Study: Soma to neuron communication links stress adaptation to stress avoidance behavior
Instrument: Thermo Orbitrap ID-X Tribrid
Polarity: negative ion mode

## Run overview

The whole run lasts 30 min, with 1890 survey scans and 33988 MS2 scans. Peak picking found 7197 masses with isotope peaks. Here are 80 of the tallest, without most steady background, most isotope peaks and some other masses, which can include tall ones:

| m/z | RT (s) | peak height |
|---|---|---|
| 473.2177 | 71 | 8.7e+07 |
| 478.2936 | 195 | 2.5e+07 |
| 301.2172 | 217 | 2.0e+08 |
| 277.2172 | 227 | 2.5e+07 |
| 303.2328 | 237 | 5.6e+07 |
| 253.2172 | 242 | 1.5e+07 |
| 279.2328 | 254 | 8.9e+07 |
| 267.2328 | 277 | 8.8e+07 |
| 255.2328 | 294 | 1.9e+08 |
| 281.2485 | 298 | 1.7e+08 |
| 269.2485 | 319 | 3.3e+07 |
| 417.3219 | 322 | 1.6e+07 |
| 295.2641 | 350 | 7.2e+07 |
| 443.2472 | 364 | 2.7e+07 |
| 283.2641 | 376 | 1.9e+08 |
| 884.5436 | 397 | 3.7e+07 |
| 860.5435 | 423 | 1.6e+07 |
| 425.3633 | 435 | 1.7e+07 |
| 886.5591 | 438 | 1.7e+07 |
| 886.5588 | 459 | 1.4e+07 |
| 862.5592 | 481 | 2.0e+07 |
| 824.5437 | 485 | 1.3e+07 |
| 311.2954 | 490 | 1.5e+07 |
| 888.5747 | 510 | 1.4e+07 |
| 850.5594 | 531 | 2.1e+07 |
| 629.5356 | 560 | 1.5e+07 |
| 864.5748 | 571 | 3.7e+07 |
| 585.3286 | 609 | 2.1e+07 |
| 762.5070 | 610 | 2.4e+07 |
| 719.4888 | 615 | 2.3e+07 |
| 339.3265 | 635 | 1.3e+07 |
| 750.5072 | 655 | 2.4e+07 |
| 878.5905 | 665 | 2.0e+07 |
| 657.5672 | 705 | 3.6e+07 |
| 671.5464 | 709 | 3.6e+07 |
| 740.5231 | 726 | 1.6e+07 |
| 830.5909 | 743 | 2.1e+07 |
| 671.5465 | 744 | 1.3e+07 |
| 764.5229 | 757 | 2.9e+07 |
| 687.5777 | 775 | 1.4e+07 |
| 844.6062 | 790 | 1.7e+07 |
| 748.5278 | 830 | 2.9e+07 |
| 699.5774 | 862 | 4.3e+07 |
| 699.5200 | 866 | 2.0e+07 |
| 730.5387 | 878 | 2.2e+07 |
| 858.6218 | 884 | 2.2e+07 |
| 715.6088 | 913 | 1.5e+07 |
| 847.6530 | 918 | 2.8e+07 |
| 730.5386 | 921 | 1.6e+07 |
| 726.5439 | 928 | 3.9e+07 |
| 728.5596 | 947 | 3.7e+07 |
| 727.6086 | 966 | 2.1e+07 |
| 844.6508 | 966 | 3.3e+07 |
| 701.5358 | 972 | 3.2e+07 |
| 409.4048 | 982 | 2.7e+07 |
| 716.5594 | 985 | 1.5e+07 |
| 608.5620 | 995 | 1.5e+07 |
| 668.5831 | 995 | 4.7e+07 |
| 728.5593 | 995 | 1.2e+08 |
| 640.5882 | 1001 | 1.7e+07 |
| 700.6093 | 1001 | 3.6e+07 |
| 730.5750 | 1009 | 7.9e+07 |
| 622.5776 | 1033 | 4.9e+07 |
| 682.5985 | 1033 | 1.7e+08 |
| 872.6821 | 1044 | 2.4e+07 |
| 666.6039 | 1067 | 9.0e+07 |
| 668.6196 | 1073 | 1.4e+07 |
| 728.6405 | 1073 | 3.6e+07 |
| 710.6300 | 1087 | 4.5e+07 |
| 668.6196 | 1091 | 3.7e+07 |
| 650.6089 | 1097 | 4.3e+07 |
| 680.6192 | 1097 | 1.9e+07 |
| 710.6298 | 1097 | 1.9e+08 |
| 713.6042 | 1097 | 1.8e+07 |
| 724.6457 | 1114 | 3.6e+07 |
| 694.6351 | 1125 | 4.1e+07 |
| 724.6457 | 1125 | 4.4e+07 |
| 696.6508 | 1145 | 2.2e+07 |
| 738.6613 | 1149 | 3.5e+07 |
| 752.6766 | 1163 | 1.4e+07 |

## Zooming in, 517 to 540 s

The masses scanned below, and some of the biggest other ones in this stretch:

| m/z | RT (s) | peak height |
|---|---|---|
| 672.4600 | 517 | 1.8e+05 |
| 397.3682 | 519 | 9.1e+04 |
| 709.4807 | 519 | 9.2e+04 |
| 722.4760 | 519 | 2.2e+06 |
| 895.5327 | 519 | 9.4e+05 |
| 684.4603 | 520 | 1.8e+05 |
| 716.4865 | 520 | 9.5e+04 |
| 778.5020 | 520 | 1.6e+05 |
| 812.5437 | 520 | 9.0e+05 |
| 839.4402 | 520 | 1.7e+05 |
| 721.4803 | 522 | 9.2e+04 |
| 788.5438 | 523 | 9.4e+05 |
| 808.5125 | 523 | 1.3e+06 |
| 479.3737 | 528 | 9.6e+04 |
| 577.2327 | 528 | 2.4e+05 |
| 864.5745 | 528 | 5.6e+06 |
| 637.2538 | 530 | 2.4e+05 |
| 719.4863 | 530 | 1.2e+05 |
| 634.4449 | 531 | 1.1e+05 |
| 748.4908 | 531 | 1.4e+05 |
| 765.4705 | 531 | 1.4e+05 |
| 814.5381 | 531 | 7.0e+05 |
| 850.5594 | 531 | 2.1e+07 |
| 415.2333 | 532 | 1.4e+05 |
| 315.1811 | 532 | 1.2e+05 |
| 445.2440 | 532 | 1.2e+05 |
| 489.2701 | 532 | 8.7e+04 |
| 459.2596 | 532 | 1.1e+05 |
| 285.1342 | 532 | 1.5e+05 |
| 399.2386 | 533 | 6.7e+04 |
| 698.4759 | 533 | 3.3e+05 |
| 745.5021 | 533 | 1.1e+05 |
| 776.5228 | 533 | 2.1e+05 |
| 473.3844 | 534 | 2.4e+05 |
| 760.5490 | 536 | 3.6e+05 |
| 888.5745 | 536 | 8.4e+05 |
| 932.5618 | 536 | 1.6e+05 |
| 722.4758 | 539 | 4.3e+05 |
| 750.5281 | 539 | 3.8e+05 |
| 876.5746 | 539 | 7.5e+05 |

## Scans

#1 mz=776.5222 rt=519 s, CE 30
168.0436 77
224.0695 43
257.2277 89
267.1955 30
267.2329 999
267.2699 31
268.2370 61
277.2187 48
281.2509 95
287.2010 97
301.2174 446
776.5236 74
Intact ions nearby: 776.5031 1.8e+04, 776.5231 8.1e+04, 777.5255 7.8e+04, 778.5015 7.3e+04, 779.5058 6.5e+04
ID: Likely formula C44H76NO8P ([M-H]-, ion C44H75NO8P-). Class: Glycerophospholipids.
Fragment ions:
- m/z 168.0436 C4H11NO4P-
- m/z 224.0695 C7H15NO5P-
- m/z 257.2277 C19H29-
- m/z 267.2329 C17H31O2-
- m/z 287.2010 C19H27O2-
- m/z 301.2174 C20H29O2-
- m/z 776.5236 precursor
Chance of each structure for C44H76NO8P [M-H]-:
- CCC=CCC=CCC=CCC=CCC=CCCCC(=O)OC(COC(=O)CCCCCCCC=CCCCCCCC)COP(=O)(O)OCCN(C)C (in silico) 0.13
- CCC=CCC=CCC=CCC=CCC=CCCCC(=O)OCC(COP(=O)(O)OCCN(C)C)OC(=O)CCCCCCCC=CCCCCCCC (in silico) 0.03
- none of these 0.84

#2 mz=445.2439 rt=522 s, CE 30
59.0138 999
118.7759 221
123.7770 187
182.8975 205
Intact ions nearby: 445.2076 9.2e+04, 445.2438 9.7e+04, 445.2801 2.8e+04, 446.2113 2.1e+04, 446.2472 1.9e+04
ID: Tentative composition C22H37O9-. A better scan would help confirm this. The spectrum may be mixed.
Fragment ions:
- m/z 59.0138 C2H3O2-

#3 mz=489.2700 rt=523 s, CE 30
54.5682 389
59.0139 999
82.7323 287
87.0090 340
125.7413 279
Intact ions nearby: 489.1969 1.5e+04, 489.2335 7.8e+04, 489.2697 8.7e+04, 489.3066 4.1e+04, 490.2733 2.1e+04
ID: Tentative composition C24H41O10-. A better scan would help confirm this. The spectrum may be mixed.
Fragment ions:
- m/z 59.0139 C2H3O2-
- m/z 87.0090 C3H3O3-

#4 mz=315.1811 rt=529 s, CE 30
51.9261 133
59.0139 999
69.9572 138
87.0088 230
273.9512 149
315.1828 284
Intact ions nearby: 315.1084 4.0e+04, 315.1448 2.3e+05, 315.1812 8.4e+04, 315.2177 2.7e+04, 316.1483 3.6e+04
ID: Tentative composition C16H27O6-. The spectrum may be mixed.
Fragment ions:
- m/z 59.0139 C2H3O2-
- m/z 87.0088 C3H3O3-
- m/z 315.1828 precursor

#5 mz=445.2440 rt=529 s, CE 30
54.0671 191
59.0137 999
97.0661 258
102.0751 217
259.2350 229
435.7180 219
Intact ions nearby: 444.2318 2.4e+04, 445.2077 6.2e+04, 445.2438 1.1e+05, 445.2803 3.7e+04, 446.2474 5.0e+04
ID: Tentative composition C22H37O9-. A better scan would help confirm this. The spectrum may be mixed.
Fragment ions:
- m/z 59.0137 C2H3O2-
- m/z 97.0661 C6H9O-

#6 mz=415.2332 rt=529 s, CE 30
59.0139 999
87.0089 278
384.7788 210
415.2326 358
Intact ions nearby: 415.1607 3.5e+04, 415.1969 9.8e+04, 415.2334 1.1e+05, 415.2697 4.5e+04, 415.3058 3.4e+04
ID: Tentative composition C21H35O8-. The spectrum may be mixed.
Fragment ions:
- m/z 59.0139 C2H3O2-
- m/z 87.0089 C3H3O3-
- m/z 415.2326 precursor

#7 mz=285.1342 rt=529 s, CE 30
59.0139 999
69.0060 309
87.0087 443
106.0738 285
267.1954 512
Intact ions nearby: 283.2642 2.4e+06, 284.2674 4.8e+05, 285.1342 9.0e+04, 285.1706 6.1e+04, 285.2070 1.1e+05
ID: Tentative composition C14H21O6-. A better scan would help confirm this. The spectrum may be mixed.
Fragment ions:
- m/z 59.0139 C2H3O2-
- m/z 87.0087 C3H3O3- loss of C11H18O3

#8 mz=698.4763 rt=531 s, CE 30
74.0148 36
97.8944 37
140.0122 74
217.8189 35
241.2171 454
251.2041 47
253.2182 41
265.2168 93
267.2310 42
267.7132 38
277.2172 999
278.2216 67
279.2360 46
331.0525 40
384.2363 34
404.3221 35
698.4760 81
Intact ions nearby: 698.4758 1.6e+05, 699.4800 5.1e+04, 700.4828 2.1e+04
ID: Fragments are those of a phosphatidylethanolamine. Mass fits PE 15:0_18:3, C38H70NO8P, as [M-H]-.
Fragment ions:
- m/z 140.0122 C2H7NO4P-
- m/z 241.2171 C15H29O2-
- m/z 265.2168 C17H29O2-
- m/z 277.2172 C18H29O2-
- m/z 698.4760 precursor

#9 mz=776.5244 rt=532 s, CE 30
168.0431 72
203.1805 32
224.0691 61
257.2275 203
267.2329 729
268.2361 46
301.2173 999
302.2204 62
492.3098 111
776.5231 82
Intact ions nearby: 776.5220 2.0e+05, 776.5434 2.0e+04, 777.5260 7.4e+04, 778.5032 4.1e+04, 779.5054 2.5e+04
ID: Likely formula C44H76NO8P ([M-H]-, ion C44H75NO8P-). Class: Glycerophospholipids.
Fragment ions:
- m/z 168.0431 C4H11NO4P-
- m/z 224.0691 C7H15NO5P-
- m/z 257.2275 C19H29-
- m/z 267.2329 C17H31O2-
- m/z 301.2173 C20H29O2-
- m/z 492.3098 C24H47NO7P-
- m/z 776.5231 precursor
Chance of each structure for C44H76NO8P [M-H]-:
- CCC=CCC=CCC=CCC=CCC=CCCCC(=O)OC(COC(=O)CCCCCCCC=CCCCCCCC)COP(=O)(O)OCCN(C)C (in silico) 0.13
- CCC=CCC=CCC=CCC=CCC=CCCCC(=O)OCC(COP(=O)(O)OCCN(C)C)OC(=O)CCCCCCCC=CCCCCCCC (in silico) 0.03
- none of these 0.84

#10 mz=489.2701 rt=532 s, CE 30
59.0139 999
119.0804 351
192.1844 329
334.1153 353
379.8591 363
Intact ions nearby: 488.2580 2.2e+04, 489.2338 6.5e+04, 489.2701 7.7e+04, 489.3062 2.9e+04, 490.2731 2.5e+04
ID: Tentative composition C24H41O10-. A better scan would help confirm this. Some main peaks are unassigned, so the spectrum may be mixed. The spectrum may be mixed.

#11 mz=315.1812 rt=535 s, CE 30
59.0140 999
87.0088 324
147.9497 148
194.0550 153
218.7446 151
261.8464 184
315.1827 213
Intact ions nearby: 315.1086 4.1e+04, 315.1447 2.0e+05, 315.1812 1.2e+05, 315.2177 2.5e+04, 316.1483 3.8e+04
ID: Tentative composition C16H27O6-. The spectrum may be mixed.
Fragment ions:
- m/z 59.0140 C2H3O2-
- m/z 87.0088 C3H3O3-
- m/z 315.1827 precursor

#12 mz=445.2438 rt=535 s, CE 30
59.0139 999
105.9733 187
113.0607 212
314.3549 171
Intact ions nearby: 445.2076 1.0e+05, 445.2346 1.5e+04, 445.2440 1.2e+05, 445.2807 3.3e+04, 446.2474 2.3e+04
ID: Tentative composition C22H37O9-. The spectrum may be mixed.
Fragment ions:
- m/z 59.0139 C2H3O2-
- m/z 113.0607 C6H9O2-

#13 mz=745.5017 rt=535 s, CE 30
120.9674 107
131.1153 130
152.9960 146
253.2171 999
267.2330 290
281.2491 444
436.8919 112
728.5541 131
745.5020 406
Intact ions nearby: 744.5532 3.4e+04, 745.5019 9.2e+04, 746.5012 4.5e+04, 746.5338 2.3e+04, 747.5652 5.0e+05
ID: Level 3: PG 34:2 | C40H75O10P | [M-H]-.
Fragment ions:
- m/z 152.9960 C3H6O5P-
- m/z 253.2171 C16H29O2-
- m/z 267.2330 C17H31O2-
- m/z 281.2491 C18H33O2-
- m/z 745.5020 precursor

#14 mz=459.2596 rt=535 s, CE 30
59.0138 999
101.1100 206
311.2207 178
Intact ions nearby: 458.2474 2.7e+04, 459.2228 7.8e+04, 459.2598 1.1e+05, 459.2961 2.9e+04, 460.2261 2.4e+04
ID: Tentative composition C23H39O9-. A better scan would help confirm this. The spectrum may be mixed.
Fragment ions:
- m/z 59.0138 C2H3O2-

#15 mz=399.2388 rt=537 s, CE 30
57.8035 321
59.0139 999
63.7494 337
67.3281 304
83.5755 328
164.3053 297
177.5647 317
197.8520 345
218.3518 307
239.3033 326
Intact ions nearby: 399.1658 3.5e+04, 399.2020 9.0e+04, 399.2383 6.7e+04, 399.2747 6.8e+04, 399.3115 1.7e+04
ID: Tentative composition C21H35O7-. Some main peaks are unassigned, so the spectrum may be mixed. The spectrum may be mixed.

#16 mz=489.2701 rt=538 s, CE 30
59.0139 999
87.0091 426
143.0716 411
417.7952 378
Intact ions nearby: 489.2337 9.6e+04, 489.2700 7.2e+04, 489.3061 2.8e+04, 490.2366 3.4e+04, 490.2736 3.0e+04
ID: Tentative composition C24H41O10-. A better scan would help confirm this. The spectrum may be mixed.
Fragment ions:
- m/z 59.0139 C2H3O2-
- m/z 87.0091 C3H3O3-
- m/z 143.0716 C7H11O3-

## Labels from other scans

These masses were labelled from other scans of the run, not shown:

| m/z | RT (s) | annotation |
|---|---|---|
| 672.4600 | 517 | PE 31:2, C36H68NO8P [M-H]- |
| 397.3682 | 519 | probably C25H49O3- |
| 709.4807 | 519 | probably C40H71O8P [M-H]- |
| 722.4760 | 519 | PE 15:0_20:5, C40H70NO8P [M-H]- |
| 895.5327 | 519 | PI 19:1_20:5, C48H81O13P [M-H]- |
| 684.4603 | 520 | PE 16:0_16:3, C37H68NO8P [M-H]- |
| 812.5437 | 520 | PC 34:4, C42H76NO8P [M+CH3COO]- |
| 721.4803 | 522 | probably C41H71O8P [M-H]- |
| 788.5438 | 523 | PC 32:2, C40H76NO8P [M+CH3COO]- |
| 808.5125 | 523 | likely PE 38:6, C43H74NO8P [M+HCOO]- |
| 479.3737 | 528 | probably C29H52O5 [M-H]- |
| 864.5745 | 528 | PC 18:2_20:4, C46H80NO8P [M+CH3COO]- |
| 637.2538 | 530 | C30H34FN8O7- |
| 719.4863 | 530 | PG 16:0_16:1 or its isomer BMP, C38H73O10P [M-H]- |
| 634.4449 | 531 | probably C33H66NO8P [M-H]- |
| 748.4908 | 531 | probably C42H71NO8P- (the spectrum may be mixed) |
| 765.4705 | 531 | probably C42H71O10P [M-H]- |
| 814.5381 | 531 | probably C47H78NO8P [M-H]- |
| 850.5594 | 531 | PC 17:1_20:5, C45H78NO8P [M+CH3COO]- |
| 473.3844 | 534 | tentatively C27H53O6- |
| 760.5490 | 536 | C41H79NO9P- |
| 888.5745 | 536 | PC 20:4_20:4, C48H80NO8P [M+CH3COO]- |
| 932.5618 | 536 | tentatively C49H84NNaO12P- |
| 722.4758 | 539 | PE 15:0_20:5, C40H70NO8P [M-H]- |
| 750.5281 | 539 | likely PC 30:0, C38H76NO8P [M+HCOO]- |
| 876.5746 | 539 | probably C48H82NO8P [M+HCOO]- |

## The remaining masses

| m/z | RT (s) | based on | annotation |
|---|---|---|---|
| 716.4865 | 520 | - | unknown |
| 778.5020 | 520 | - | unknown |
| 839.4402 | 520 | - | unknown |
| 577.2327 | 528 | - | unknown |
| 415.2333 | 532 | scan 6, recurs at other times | tentatively C21H35O8- (the spectrum may be mixed) (perhaps background, or a peak's tail) |
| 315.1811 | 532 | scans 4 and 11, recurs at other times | tentatively C16H27O6- (the spectrum may be mixed) (perhaps background, or a peak's tail) |
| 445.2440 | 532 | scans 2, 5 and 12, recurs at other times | tentatively C22H37O9- (the spectrum may be mixed) (perhaps background, or a peak's tail) |
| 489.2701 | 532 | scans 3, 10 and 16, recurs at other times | tentatively C24H41O10- (the spectrum may be mixed) (perhaps background, or a peak's tail) |
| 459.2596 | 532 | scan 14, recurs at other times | tentatively C23H39O9- (the spectrum may be mixed) (perhaps background, or a peak's tail) |
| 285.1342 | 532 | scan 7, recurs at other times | tentatively C14H21O6- (the spectrum may be mixed) (perhaps background, or a peak's tail) |
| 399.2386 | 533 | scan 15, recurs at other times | tentatively C21H35O7- (the spectrum may be mixed) (perhaps background, or a peak's tail) |
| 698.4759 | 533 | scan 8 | PE 15:0_18:3, C38H70NO8P [M-H]- |
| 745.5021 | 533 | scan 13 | PG 34:2 or its isomer BMP, C40H75O10P [M-H]- |
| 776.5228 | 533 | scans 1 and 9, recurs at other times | probably C44H76NO8P [M-H]- (perhaps background, or a peak's tail) |